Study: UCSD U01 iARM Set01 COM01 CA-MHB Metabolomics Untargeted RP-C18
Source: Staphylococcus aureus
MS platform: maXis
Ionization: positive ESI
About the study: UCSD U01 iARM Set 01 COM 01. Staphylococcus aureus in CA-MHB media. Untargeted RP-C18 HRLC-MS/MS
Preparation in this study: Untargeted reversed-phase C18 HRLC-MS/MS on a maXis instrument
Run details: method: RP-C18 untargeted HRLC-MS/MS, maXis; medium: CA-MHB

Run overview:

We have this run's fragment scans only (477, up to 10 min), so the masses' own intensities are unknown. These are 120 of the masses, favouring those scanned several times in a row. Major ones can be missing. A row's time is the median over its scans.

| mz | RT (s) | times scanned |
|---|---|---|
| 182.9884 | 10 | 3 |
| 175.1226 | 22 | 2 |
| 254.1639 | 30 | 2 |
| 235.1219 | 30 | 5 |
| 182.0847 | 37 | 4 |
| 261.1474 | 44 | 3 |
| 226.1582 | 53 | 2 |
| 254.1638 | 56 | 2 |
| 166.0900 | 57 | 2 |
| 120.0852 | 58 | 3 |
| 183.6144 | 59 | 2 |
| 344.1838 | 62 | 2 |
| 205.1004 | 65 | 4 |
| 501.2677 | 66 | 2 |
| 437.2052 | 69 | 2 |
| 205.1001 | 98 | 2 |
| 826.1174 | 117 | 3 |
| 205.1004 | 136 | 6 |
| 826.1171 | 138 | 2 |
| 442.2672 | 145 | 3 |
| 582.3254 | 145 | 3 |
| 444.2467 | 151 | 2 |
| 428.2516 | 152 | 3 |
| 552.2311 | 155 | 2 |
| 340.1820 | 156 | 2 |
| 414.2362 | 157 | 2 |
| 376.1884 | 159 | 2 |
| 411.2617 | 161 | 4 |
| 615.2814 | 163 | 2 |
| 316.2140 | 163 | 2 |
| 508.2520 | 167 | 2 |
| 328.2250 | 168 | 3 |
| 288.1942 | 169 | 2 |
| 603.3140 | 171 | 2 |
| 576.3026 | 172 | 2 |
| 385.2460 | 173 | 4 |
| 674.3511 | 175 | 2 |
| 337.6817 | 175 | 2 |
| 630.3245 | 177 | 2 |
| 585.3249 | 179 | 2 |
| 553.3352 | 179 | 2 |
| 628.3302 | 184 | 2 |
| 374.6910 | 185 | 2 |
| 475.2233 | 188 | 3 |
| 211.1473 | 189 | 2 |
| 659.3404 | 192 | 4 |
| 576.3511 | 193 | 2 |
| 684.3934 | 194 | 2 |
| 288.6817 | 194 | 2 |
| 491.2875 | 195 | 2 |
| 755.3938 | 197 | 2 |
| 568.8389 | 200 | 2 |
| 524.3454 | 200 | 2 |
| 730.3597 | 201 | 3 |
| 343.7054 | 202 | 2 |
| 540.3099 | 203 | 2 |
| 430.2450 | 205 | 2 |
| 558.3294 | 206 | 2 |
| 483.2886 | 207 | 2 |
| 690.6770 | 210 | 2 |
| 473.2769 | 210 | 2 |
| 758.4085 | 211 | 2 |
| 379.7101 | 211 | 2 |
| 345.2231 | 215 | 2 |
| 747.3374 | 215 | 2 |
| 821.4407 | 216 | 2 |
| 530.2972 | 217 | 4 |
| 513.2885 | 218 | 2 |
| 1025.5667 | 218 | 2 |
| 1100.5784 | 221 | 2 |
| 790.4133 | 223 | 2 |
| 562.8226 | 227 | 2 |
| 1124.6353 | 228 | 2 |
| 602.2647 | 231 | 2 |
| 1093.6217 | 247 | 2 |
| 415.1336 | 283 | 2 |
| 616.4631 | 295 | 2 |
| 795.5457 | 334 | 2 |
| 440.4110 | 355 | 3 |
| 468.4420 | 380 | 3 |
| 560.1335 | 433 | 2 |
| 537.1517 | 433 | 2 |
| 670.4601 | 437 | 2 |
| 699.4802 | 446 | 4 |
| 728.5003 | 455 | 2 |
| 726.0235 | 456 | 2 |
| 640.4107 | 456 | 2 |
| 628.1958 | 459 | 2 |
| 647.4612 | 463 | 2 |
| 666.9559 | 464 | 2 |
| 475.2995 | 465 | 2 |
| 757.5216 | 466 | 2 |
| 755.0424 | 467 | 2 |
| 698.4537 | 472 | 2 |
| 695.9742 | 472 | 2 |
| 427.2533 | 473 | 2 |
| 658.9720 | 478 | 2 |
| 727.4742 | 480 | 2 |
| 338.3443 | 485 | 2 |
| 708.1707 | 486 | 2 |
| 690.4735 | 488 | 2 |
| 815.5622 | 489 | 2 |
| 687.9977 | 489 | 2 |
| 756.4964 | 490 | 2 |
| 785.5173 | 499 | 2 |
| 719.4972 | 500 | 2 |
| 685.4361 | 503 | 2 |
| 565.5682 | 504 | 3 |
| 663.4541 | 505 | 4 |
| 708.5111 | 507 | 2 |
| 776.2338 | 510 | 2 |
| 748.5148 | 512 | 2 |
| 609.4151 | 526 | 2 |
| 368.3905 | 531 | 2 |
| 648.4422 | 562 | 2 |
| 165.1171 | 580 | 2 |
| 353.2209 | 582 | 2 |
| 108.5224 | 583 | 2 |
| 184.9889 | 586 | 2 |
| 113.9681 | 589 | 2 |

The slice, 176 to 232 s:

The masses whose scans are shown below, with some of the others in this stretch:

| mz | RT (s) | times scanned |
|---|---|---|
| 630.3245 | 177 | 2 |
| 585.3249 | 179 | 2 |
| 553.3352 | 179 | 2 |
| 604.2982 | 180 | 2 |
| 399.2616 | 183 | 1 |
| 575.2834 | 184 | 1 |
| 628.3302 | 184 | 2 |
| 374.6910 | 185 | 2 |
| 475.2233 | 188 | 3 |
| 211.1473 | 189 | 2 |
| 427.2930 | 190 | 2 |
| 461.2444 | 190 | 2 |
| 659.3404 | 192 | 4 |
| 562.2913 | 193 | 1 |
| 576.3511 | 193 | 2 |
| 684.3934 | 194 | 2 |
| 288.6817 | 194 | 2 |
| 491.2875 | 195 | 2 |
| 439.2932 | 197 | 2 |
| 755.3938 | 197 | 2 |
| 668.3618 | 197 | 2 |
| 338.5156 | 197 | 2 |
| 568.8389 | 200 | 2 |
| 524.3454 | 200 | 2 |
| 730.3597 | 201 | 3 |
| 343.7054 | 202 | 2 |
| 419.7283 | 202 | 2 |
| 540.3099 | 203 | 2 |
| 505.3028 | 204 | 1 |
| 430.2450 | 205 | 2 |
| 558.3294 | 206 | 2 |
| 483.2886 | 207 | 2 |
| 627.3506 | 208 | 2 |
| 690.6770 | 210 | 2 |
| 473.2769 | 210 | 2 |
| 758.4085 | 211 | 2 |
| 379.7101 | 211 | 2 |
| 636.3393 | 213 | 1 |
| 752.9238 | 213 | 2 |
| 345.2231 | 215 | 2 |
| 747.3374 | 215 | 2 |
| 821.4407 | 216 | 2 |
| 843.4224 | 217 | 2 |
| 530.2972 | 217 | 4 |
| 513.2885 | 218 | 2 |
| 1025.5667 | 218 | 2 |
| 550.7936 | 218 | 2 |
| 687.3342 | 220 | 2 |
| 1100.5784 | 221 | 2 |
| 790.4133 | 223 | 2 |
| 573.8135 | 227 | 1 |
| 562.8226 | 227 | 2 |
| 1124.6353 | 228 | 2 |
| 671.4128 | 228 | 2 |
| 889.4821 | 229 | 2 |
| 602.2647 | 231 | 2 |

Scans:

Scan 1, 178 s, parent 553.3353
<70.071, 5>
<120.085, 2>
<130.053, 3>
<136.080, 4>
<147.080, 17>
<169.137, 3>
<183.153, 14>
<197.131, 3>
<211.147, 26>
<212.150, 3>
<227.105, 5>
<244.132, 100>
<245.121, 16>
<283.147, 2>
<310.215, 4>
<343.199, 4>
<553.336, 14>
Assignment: [M+H]+ of C26H44N6O7; a weak lead is CC(C)CC(N)C(=O)N1CCCC1C(=O)NC(C(=O)N1CCCC1C(=O)NC(CCC(N)=O)C(=O)O)C(C)C or something close to it. (p = 0.53).
Annotated peaks:
147.080 C10H11O+
211.147 C16H19+
553.336 C26H45N6O7+ (precursor)

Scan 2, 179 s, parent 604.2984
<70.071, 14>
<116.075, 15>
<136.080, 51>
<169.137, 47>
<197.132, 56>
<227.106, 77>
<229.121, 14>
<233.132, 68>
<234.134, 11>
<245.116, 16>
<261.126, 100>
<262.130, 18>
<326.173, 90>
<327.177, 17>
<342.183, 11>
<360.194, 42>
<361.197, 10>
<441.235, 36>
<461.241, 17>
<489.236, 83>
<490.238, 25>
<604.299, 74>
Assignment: Likely beta-casochemotide-1, CC(C)C(NC(=O)C1CCCN1C(=O)C(N)Cc1ccc(O)cc1)C(=O)NC(CCC(=O)O)C(=O)N1CCCC1C(=O)O or a close isomer (C29H41N5O9, [M+H]+). (p = 0.74). Likely class: Polypeptides.
Annotated peaks:
197.132 C15H17+
227.106 C15H15O2+
233.132 C18H17+
245.116 C15H17O3+
342.183 C19H24N3O3+
489.236 C24H33N4O7+
604.299 C29H42N5O9+ (precursor)

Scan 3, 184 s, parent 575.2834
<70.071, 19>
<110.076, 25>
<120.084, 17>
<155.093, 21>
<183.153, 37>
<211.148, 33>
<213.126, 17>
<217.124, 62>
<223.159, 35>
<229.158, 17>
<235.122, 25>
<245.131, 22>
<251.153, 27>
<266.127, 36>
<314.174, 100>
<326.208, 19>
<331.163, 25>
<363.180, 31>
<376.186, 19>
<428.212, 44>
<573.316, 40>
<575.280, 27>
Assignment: Ion C27H39N6O8+, likely [M+H]+ of C27H38N6O8; structure open. (p = 0.93).
Annotated peaks:
155.093 C6H11N4O+
211.148 C16H19+
217.124 C14H17O2+
229.158 C16H21O+
235.122 C16H15N2+
251.153 C17H19N2+
326.208 C16H28N3O4+
376.186 C19H26N3O5+
575.280 C27H39N6O8+ (precursor)
Structure candidates for C27H38N6O8 [M+H]+, most likely first:
10% NC(=O)CCC(NC(=O)C1CCCN1C(=O)C1CCCN1C(=O)C(N)Cc1ccccc1)C(=O)NC(CO)C(=O)O
90% something else

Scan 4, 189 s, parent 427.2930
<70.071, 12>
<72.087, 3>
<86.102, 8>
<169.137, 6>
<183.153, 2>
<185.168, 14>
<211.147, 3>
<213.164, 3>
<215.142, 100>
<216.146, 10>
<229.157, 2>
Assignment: Ion C21H39N4O5+, likely [M+H]+ of C21H38N4O5; structure open. (p = 0.97).
Annotated peaks:
215.142 C15H19O+

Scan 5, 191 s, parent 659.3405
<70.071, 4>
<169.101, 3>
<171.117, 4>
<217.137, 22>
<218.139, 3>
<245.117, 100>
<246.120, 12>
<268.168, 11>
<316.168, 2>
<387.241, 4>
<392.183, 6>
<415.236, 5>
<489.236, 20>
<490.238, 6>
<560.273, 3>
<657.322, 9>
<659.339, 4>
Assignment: Likely CC(NC(=O)C(N)C(C)C)C(=O)N1CCCC1C(=O)NC(Cc1ccccc1)C(=O)N1CCCC1C(=O)NC(CCC(=O)O)C(=O)O or a close isomer (C32H46N6O9, [M+H]+). (p = 0.80).
Annotated peaks:
171.117 C13H15+
392.183 C19H26N3O6+
659.339 C32H47N6O9+ (precursor)

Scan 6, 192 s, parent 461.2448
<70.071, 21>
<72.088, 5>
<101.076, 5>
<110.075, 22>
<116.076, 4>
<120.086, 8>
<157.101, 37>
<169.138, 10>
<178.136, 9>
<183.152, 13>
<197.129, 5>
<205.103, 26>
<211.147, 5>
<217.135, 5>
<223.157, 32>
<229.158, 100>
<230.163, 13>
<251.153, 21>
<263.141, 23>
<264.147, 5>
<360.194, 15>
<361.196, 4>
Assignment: Ion C20H37N4O6S+, likely [M+H]+ of C20H36N4O6S; structure open. This scan alone may not settle the call. (p = 0.93).
Annotated peaks:
157.101 C12H13+
197.129 C10H17N2O2+
205.103 C13H17S+
211.147 C16H19+
Structure candidates for C20H36N4O6S [M+H]+, most likely first:
10% CCC(C)C(NC(=O)C1CCCN1C(=O)C(CCSC)NC(=O)C(N)C(C)O)C(=O)O (in silico)
5% CSCCC(NC(=O)C(N)C(C)O)C(=O)N1CCCC1C(=O)NC(CC(C)C)C(=O)O (in silico)
85% something else

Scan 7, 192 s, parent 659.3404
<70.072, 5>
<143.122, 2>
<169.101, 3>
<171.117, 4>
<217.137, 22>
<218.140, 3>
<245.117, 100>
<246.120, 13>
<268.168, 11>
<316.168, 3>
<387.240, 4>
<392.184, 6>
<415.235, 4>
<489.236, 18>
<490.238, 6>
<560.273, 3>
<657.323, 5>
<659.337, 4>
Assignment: Likely CC(NC(=O)C(N)C(C)C)C(=O)N1CCCC1C(=O)NC(Cc1ccccc1)C(=O)N1CCCC1C(=O)NC(CCC(=O)O)C(=O)O or a close isomer (C32H46N6O9, [M+H]+). (p = 0.80).
Annotated peaks:
171.117 C13H15+
659.337 C32H47N6O9+ (precursor)

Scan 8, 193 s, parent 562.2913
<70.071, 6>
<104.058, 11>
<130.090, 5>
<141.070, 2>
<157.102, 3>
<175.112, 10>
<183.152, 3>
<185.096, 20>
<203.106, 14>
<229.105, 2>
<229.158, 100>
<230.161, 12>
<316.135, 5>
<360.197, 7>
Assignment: Ion C24H44N5O8S+, likely [M+H]+ of C24H43N5O8S; structure open. (p = 0.91).
Annotated peaks:
175.112 C12H15O+
185.096 C13H13O+
203.106 C13H15O2+
229.158 C16H21O+

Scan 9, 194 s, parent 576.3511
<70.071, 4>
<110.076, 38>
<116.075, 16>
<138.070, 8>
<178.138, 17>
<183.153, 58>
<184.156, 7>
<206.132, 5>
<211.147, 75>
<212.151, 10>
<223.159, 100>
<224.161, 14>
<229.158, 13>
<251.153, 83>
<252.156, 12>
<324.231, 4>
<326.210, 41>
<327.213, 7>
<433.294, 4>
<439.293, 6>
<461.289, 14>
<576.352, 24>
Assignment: Ion C28H46N7O6+, likely [M+H]+ of C28H45N7O6; structure open. (p = 1.00).
Annotated peaks:
211.147 C16H19+
251.153 C17H19N2+
576.352 C28H46N7O6+ (precursor)
Structure candidates for C28H45N7O6 [M+H]+, most likely first:
13% CC(C)CC(NC(=O)C1CCCN1C(=O)C(CC(C)C)NC(=O)C(N)Cc1cnc[nH]1)C(=O)N1CCCC1C(=O)O
4% CCC(C)C(NC(=O)C1CCCN1C(=O)C(NC(=O)C(N)Cc1cnc[nH]1)C(C)CC)C(=O)N1CCCC1C(=O)O (in silico)
3% CCC(C)C(NC(=O)C(N)Cc1cnc[nH]1)C(=O)N1CCCC1C(=O)NC(CC(C)C)C(=O)N1CCCC1C(=O)O (in silico)
80% something else

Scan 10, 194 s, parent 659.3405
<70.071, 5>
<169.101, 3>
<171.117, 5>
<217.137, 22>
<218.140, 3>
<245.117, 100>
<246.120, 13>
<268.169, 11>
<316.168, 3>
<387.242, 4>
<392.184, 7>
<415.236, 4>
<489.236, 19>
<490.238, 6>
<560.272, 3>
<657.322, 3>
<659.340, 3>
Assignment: Likely CC(NC(=O)C(N)C(C)C)C(=O)N1CCCC1C(=O)NC(Cc1ccccc1)C(=O)N1CCCC1C(=O)NC(CCC(=O)O)C(=O)O or a close isomer (C32H46N6O9, [M+H]+). (p = 0.80). Likely class: Carboxylic acids and derivatives.
Annotated peaks:
171.117 C13H15+
245.117 C15H17O3+
268.169 C18H22NO+
659.340 C32H47N6O9+ (precursor)

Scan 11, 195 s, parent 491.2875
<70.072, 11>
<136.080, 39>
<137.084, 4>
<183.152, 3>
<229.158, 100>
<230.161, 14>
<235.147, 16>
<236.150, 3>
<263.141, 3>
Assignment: Ion formula C25H39N4O6+; adduct and structure open. (p = 0.99).
Annotated peaks:
229.158 C16H21O+
235.147 C18H19+

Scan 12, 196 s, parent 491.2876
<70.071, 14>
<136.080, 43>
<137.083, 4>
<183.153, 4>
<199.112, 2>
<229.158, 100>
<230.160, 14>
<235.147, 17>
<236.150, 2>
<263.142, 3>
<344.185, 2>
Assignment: Tentative composition C25H39N4O6+. This scan alone may not settle the call. (p = 0.77).
Annotated peaks:
229.158 C16H21O+
235.147 C18H19+

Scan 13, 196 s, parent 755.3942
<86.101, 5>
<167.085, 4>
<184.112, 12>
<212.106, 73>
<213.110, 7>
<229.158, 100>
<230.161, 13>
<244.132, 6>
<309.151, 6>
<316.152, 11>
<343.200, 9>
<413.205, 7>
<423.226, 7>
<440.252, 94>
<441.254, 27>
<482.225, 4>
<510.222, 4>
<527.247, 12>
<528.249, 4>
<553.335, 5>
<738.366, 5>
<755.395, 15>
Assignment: Ion C33H55N8O12+, likely [M+H]+ of C33H54N8O12; structure open. (p = 0.86).
Annotated peaks:
167.085 C13H11+
184.112 C13H14N+
212.106 C14H14NO+
229.158 C16H21O+
738.366 C33H52N7O12+ (NH3 lost)
755.395 C33H55N8O12+ (precursor)

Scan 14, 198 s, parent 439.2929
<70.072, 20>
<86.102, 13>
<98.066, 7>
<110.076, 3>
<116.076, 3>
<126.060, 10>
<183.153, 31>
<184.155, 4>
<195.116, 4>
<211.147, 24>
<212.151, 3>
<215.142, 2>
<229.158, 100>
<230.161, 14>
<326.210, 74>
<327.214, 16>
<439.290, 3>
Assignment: Ion C22H39N4O5+, likely [M+H]+ of C22H38N4O5; structure open. (p = 0.97).
Annotated peaks:
211.147 C16H19+
229.158 C16H21O+
439.290 C22H39N4O5+ (precursor)
Structure candidates for C22H38N4O5 [M+H]+, most likely first:
9% CC(C)CC(N)C(=O)N1CCCC1C(=O)N1CCCC1C(=O)NC(CC(C)C)C(=O)O
7% CCC(C)C(N)C(=O)N1CCCC1C(=O)N1CCCC1C(=O)NC(CC(C)C)C(=O)O (in silico)
4% CCC(C)C(NC(=O)C1CCCN1C(=O)C1CCCN1C(=O)C(N)CC(C)C)C(=O)O (in silico)
4% CCC(C)C(N)C(=O)N1CCCC1C(=O)N1CCCC1C(=O)NC(C(=O)O)C(C)CC (in silico)
76% something else

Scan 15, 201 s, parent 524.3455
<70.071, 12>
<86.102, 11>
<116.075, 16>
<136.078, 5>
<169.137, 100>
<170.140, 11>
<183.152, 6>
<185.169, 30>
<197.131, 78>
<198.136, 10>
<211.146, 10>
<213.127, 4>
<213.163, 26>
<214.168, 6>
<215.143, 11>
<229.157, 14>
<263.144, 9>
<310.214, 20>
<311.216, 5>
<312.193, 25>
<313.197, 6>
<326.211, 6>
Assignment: Ion C26H46N5O6+, likely [M+H]+ of C26H45N5O6; structure open.

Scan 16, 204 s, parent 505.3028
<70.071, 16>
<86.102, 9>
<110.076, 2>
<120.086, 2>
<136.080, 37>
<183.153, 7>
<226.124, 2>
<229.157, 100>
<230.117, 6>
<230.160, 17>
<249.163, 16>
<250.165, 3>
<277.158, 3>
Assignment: Ion formula C26H41N4O6+; adduct and structure open. (p = 0.90).
Annotated peaks:
230.117 C14H16NO2+
249.163 C19H21+

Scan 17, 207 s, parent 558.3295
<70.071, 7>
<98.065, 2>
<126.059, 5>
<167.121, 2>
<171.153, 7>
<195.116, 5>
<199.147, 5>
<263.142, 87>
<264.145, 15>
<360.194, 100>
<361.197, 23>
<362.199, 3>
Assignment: Likely CC(C)C(N)C(=O)NC(C(=O)N1CCCC1C(=O)N1CCCC1C(=O)NC(Cc1ccccc1)C(=O)O)C(C)C or a close isomer (C29H43N5O6, [M+H]+). (p = 0.78).
Annotated peaks:
195.116 C15H15+
199.147 C15H19+
360.194 C19H26N3O4+

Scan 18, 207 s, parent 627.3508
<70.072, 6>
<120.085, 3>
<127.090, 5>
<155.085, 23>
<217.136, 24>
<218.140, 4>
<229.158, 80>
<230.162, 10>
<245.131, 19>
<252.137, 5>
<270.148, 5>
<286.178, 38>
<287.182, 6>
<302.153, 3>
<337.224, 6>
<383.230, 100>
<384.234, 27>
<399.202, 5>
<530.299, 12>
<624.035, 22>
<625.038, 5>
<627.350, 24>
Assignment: [M+H]+ of C32H46N6O7; a weak lead is Isoleucine, L-prolyl-phenylalanyl-prolylglycyl-prolyl-, CCC(C)C(NC(=O)C1CCCN1C(=O)CNC(=O)C1CCCN1C(=O)C(Cc1ccccc1)NC(=O)C1CCCN1)C(=O)O or something close to it. (p = 0.70).
Annotated peaks:
155.085 C12H11+
245.131 C19H17+
270.148 C17H20NO2+
530.299 C27H40N5O6+ (C5H7NO lost)
627.350 C32H47N6O7+ (precursor)

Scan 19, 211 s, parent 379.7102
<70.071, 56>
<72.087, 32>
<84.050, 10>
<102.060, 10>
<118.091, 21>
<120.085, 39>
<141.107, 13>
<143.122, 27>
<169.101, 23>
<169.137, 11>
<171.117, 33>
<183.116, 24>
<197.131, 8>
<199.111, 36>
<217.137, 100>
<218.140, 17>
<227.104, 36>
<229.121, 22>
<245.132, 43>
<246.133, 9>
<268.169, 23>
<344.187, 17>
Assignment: No formula scored well. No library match.

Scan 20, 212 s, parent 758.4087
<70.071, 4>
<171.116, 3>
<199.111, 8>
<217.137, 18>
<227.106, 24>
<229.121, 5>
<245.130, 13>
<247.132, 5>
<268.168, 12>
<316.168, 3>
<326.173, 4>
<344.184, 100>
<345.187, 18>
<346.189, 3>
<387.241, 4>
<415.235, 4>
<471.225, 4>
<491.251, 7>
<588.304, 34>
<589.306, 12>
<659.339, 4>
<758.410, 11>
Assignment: Ion C37H56N7O10+, likely [M+H]+ of C37H55N7O10; structure open. (p = 0.88).
Annotated peaks:
245.130 C14H17N2O2+
758.410 C37H56N7O10+ (precursor)
Structure candidates for C37H55N7O10 [M+H]+, most likely first:
22% CC(NC(=O)C(N)C(C)C)C(=O)N1CCCC1C(=O)NC(Cc1ccccc1)C(=O)N1CCCC1C(=O)NC(CCC(=O)O)C(=O)NC(C(=O)O)C(C)C (in silico)
78% something else

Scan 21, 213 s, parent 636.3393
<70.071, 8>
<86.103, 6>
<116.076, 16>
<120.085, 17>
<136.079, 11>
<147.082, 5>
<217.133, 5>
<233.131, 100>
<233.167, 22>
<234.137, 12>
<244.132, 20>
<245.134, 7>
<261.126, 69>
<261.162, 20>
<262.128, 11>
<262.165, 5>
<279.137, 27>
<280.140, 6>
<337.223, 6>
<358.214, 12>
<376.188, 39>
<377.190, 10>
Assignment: Ion C34H46N5O7+, likely [M+H]+ of C34H45N5O7; structure open. (p = 0.97).
Annotated peaks:
217.133 C13H17N2O+
233.131 C18H17+
261.162 C15H21N2O2+
279.137 C19H19O2+
358.214 C20H28N3O3+
Structure candidates for C34H45N5O7 [M+H]+, most likely first:
7% CCC(C)C(NC(=O)C(N)Cc1ccccc1)C(=O)N1CCCC1C(=O)NC(Cc1ccc(O)cc1)C(=O)N1CCCC1C(=O)O (in silico)
5% CC(C)CC(NC(=O)C(N)Cc1ccccc1)C(=O)N1CCCC1C(=O)NC(Cc1ccc(O)cc1)C(=O)N1CCCC1C(=O)O (in silico)
88% something else

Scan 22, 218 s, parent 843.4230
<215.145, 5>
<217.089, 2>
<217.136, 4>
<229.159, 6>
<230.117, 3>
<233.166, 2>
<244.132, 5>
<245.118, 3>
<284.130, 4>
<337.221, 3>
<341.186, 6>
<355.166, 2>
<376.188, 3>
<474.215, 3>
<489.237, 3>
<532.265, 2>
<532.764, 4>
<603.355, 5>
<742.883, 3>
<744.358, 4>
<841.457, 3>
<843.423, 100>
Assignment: Ion C38H60N8NaO12+, likely [M+Na]+ of C38H60N8O12; structure open. Another ion of the same compound would help confirm this. (p = 0.86).
Annotated peaks:
229.159 C16H21O+
233.166 C14H21N2O+
245.118 C15H17O3+
843.423 C38H60N8NaO12+ (precursor)

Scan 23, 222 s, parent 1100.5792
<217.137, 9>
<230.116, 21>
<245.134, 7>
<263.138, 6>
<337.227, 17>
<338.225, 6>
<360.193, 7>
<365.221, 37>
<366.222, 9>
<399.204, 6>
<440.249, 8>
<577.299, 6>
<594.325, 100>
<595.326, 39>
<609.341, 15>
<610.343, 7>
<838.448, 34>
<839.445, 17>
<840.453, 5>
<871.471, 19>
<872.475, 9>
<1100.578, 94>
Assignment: Ion formula C55H78N11O13+; adduct and structure open. (p = 0.98).
Annotated peaks:
337.227 C22H29N2O+
1100.578 C55H78N11O13+ (precursor)

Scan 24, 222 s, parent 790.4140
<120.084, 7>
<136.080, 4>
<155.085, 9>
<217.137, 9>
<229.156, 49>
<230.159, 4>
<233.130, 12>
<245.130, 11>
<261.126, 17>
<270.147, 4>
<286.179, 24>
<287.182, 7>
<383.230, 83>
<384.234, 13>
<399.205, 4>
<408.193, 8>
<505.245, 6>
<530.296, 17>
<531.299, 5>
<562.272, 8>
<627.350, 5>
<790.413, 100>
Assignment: Likely CCC(C)C(NC(=O)C1CCCN1C(=O)CNC(=O)C1CCCN1C(=O)C(Cc1ccccc1)NC(=O)C1CCCN1C(=O)C(N)Cc1ccc(O)cc1)C(=O)O or a close isomer (C41H55N7O9, [M+H]+). (p = 0.72).
Annotated peaks:
155.085 C12H11+
229.156 C11H21N2O3+
233.130 C13H17N2O2+
245.130 C14H17N2O2+
790.413 C41H56N7O9+ (precursor)

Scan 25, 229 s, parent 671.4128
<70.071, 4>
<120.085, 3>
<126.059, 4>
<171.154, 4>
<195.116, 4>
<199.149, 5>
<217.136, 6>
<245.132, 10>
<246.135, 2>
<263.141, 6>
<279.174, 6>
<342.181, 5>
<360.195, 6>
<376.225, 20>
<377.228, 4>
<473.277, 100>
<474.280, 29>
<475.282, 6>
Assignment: [M+H]+ of C35H54N6O7; a weak lead is CC(C)CC(NC(=O)C(Cc1ccccc1)NC(=O)C1CCCN1C(=O)C1CCCN1C(=O)C(NC(=O)C(N)C(C)C)C(C)C)C(=O)O or something close to it. (p = 0.58). Likely class: Polypeptides.
Annotated peaks:
199.149 C15H19+
245.132 C19H17+
279.174 C20H23O+
342.181 C19H24N3O3+
473.277 C25H37N4O5+

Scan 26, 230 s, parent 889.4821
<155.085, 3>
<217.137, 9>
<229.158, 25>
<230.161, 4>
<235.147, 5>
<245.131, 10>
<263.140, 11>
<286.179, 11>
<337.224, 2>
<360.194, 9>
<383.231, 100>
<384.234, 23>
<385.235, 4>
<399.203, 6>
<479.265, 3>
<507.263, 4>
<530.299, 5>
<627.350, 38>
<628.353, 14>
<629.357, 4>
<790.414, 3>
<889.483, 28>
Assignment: [M+H]+ of C46H64N8O10; a weak lead is CCC(C)C(NC(=O)C1CCCN1C(=O)CNC(=O)C1CCCN1C(=O)C(Cc1ccccc1)NC(=O)C1CCCN1C(=O)C(Cc1ccc(O)cc1)NC(=O)C(N)C(C)C)C(=O)O or something close to it. (p = 0.51). Likely class: Carboxylic acids and derivatives.
Annotated peaks:
235.147 C18H19+
263.140 C14H19N2O3+
889.483 C46H65N8O10+ (precursor)
Structure candidates for C46H64N8O10 [M+H]+, most likely first:
38% CCC(C)C(NC(=O)C1CCCN1C(=O)CNC(=O)C1CCCN1C(=O)C(Cc1ccccc1)NC(=O)C1CCCN1C(=O)C(Cc1ccc(O)cc1)NC(=O)C(N)C(C)C)C(=O)O
62% something else

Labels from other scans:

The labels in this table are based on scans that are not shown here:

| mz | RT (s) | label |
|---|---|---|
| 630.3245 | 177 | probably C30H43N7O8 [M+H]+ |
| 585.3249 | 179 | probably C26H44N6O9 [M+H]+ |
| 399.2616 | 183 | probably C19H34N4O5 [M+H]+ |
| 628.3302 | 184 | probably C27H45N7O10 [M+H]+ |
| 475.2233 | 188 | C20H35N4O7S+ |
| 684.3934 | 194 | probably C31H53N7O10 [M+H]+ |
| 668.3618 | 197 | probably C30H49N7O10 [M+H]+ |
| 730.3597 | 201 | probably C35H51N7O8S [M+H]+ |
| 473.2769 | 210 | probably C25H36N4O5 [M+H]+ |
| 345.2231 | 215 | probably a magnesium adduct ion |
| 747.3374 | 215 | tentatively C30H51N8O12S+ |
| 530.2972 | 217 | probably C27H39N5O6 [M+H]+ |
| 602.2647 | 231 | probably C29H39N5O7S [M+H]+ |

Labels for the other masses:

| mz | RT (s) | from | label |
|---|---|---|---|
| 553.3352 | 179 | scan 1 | tentatively CC(C)CC(N)C(=O)N1CCCC1C(=O)NC(C(=O)N1CCCC1C(=O)NC(CCC(N)=O)C(=O)O)C(C)C or an isomer, C26H44N6O7 [M+H]+ |
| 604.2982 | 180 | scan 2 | likely beta-casochemotide-1 or an isomer, C29H41N5O9 [M+H]+ |
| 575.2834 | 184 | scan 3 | probably C27H38N6O8 [M+H]+ |
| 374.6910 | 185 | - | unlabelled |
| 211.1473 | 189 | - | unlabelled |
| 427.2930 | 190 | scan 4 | probably C21H38N4O5 [M+H]+ |
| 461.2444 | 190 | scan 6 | probably C20H36N4O6S [M+H]+ |
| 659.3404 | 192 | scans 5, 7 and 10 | likely CC(NC(=O)C(N)C(C)C)C(=O)N1CCCC1C(=O)NC(Cc1ccccc1)C(=O)N1CCCC1C(=O)NC(CCC(=O)O)C(=O)O or an isomer, C32H46N6O9 [M+H]+ |
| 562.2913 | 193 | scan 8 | probably C24H43N5O8S [M+H]+ |
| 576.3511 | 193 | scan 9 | probably C28H45N7O6 [M+H]+ |
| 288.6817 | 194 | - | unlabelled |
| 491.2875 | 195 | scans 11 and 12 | C25H39N4O6+ |
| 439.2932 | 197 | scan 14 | probably C22H38N4O5 [M+H]+ |
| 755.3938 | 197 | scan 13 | probably C33H54N8O12 [M+H]+ |
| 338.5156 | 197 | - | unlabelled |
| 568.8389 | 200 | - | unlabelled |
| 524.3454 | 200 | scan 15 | probably C26H45N5O6 [M+H]+ |
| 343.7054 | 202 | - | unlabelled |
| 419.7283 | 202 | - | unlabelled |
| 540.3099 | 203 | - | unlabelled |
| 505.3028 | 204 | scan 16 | C26H41N4O6+ |
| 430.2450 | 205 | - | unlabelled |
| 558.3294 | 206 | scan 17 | likely CC(C)C(N)C(=O)NC(C(=O)N1CCCC1C(=O)N1CCCC1C(=O)NC(Cc1ccccc1)C(=O)O)C(C)C or an isomer, C29H43N5O6 [M+H]+ |
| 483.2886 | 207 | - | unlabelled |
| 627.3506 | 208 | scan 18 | tentatively Isoleucine, L-prolyl-phenylalanyl-prolylglycyl-prolyl- or an isomer, C32H46N6O7 [M+H]+ |
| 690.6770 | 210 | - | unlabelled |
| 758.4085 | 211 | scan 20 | probably C37H55N7O10 [M+H]+ |
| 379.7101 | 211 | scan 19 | unlabelled |
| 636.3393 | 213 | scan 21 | probably C34H45N5O7 [M+H]+ |
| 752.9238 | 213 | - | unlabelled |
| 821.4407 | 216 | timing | probably [M+H]+ of the molecule that gives 843.4224 (C38H60N8O12) |
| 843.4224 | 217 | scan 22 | probably C38H60N8O12 [M+Na]+ |
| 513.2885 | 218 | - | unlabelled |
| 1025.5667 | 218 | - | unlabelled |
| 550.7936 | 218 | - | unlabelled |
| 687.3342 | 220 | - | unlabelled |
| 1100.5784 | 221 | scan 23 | C55H78N11O13+ |
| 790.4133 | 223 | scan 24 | likely CCC(C)C(NC(=O)C1CCCN1C(=O)CNC(=O)C1CCCN1C(=O)C(Cc1ccccc1)NC(=O)C1CCCN1C(=O)C(N)Cc1ccc(O)cc1)C(=O)O or an isomer, C41H55N7O9 [M+H]+ |
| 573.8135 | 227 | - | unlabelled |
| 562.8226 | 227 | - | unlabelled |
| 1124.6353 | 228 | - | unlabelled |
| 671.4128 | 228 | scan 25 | tentatively CC(C)CC(NC(=O)C(Cc1ccccc1)NC(=O)C1CCCN1C(=O)C1CCCN1C(=O)C(NC(=O)C(N)C(C)C)C(C)C)C(=O)O or an isomer, C35H54N6O7 [M+H]+ |
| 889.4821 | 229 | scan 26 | tentatively CCC(C)C(NC(=O)C1CCCN1C(=O)CNC(=O)C1CCCN1C(=O)C(Cc1ccccc1)NC(=O)C1CCCN1C(=O)C(Cc1ccc(O)cc1)NC(=O)C(N)C(C)C)C(=O)O or an isomer, C46H64N8O10 [M+H]+ |

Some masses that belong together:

- At 217 s, 2 masses probably come from one molecule, C38H60N8O12: 843.4224 [M+Na]+ and 821.4407 [M+H]+.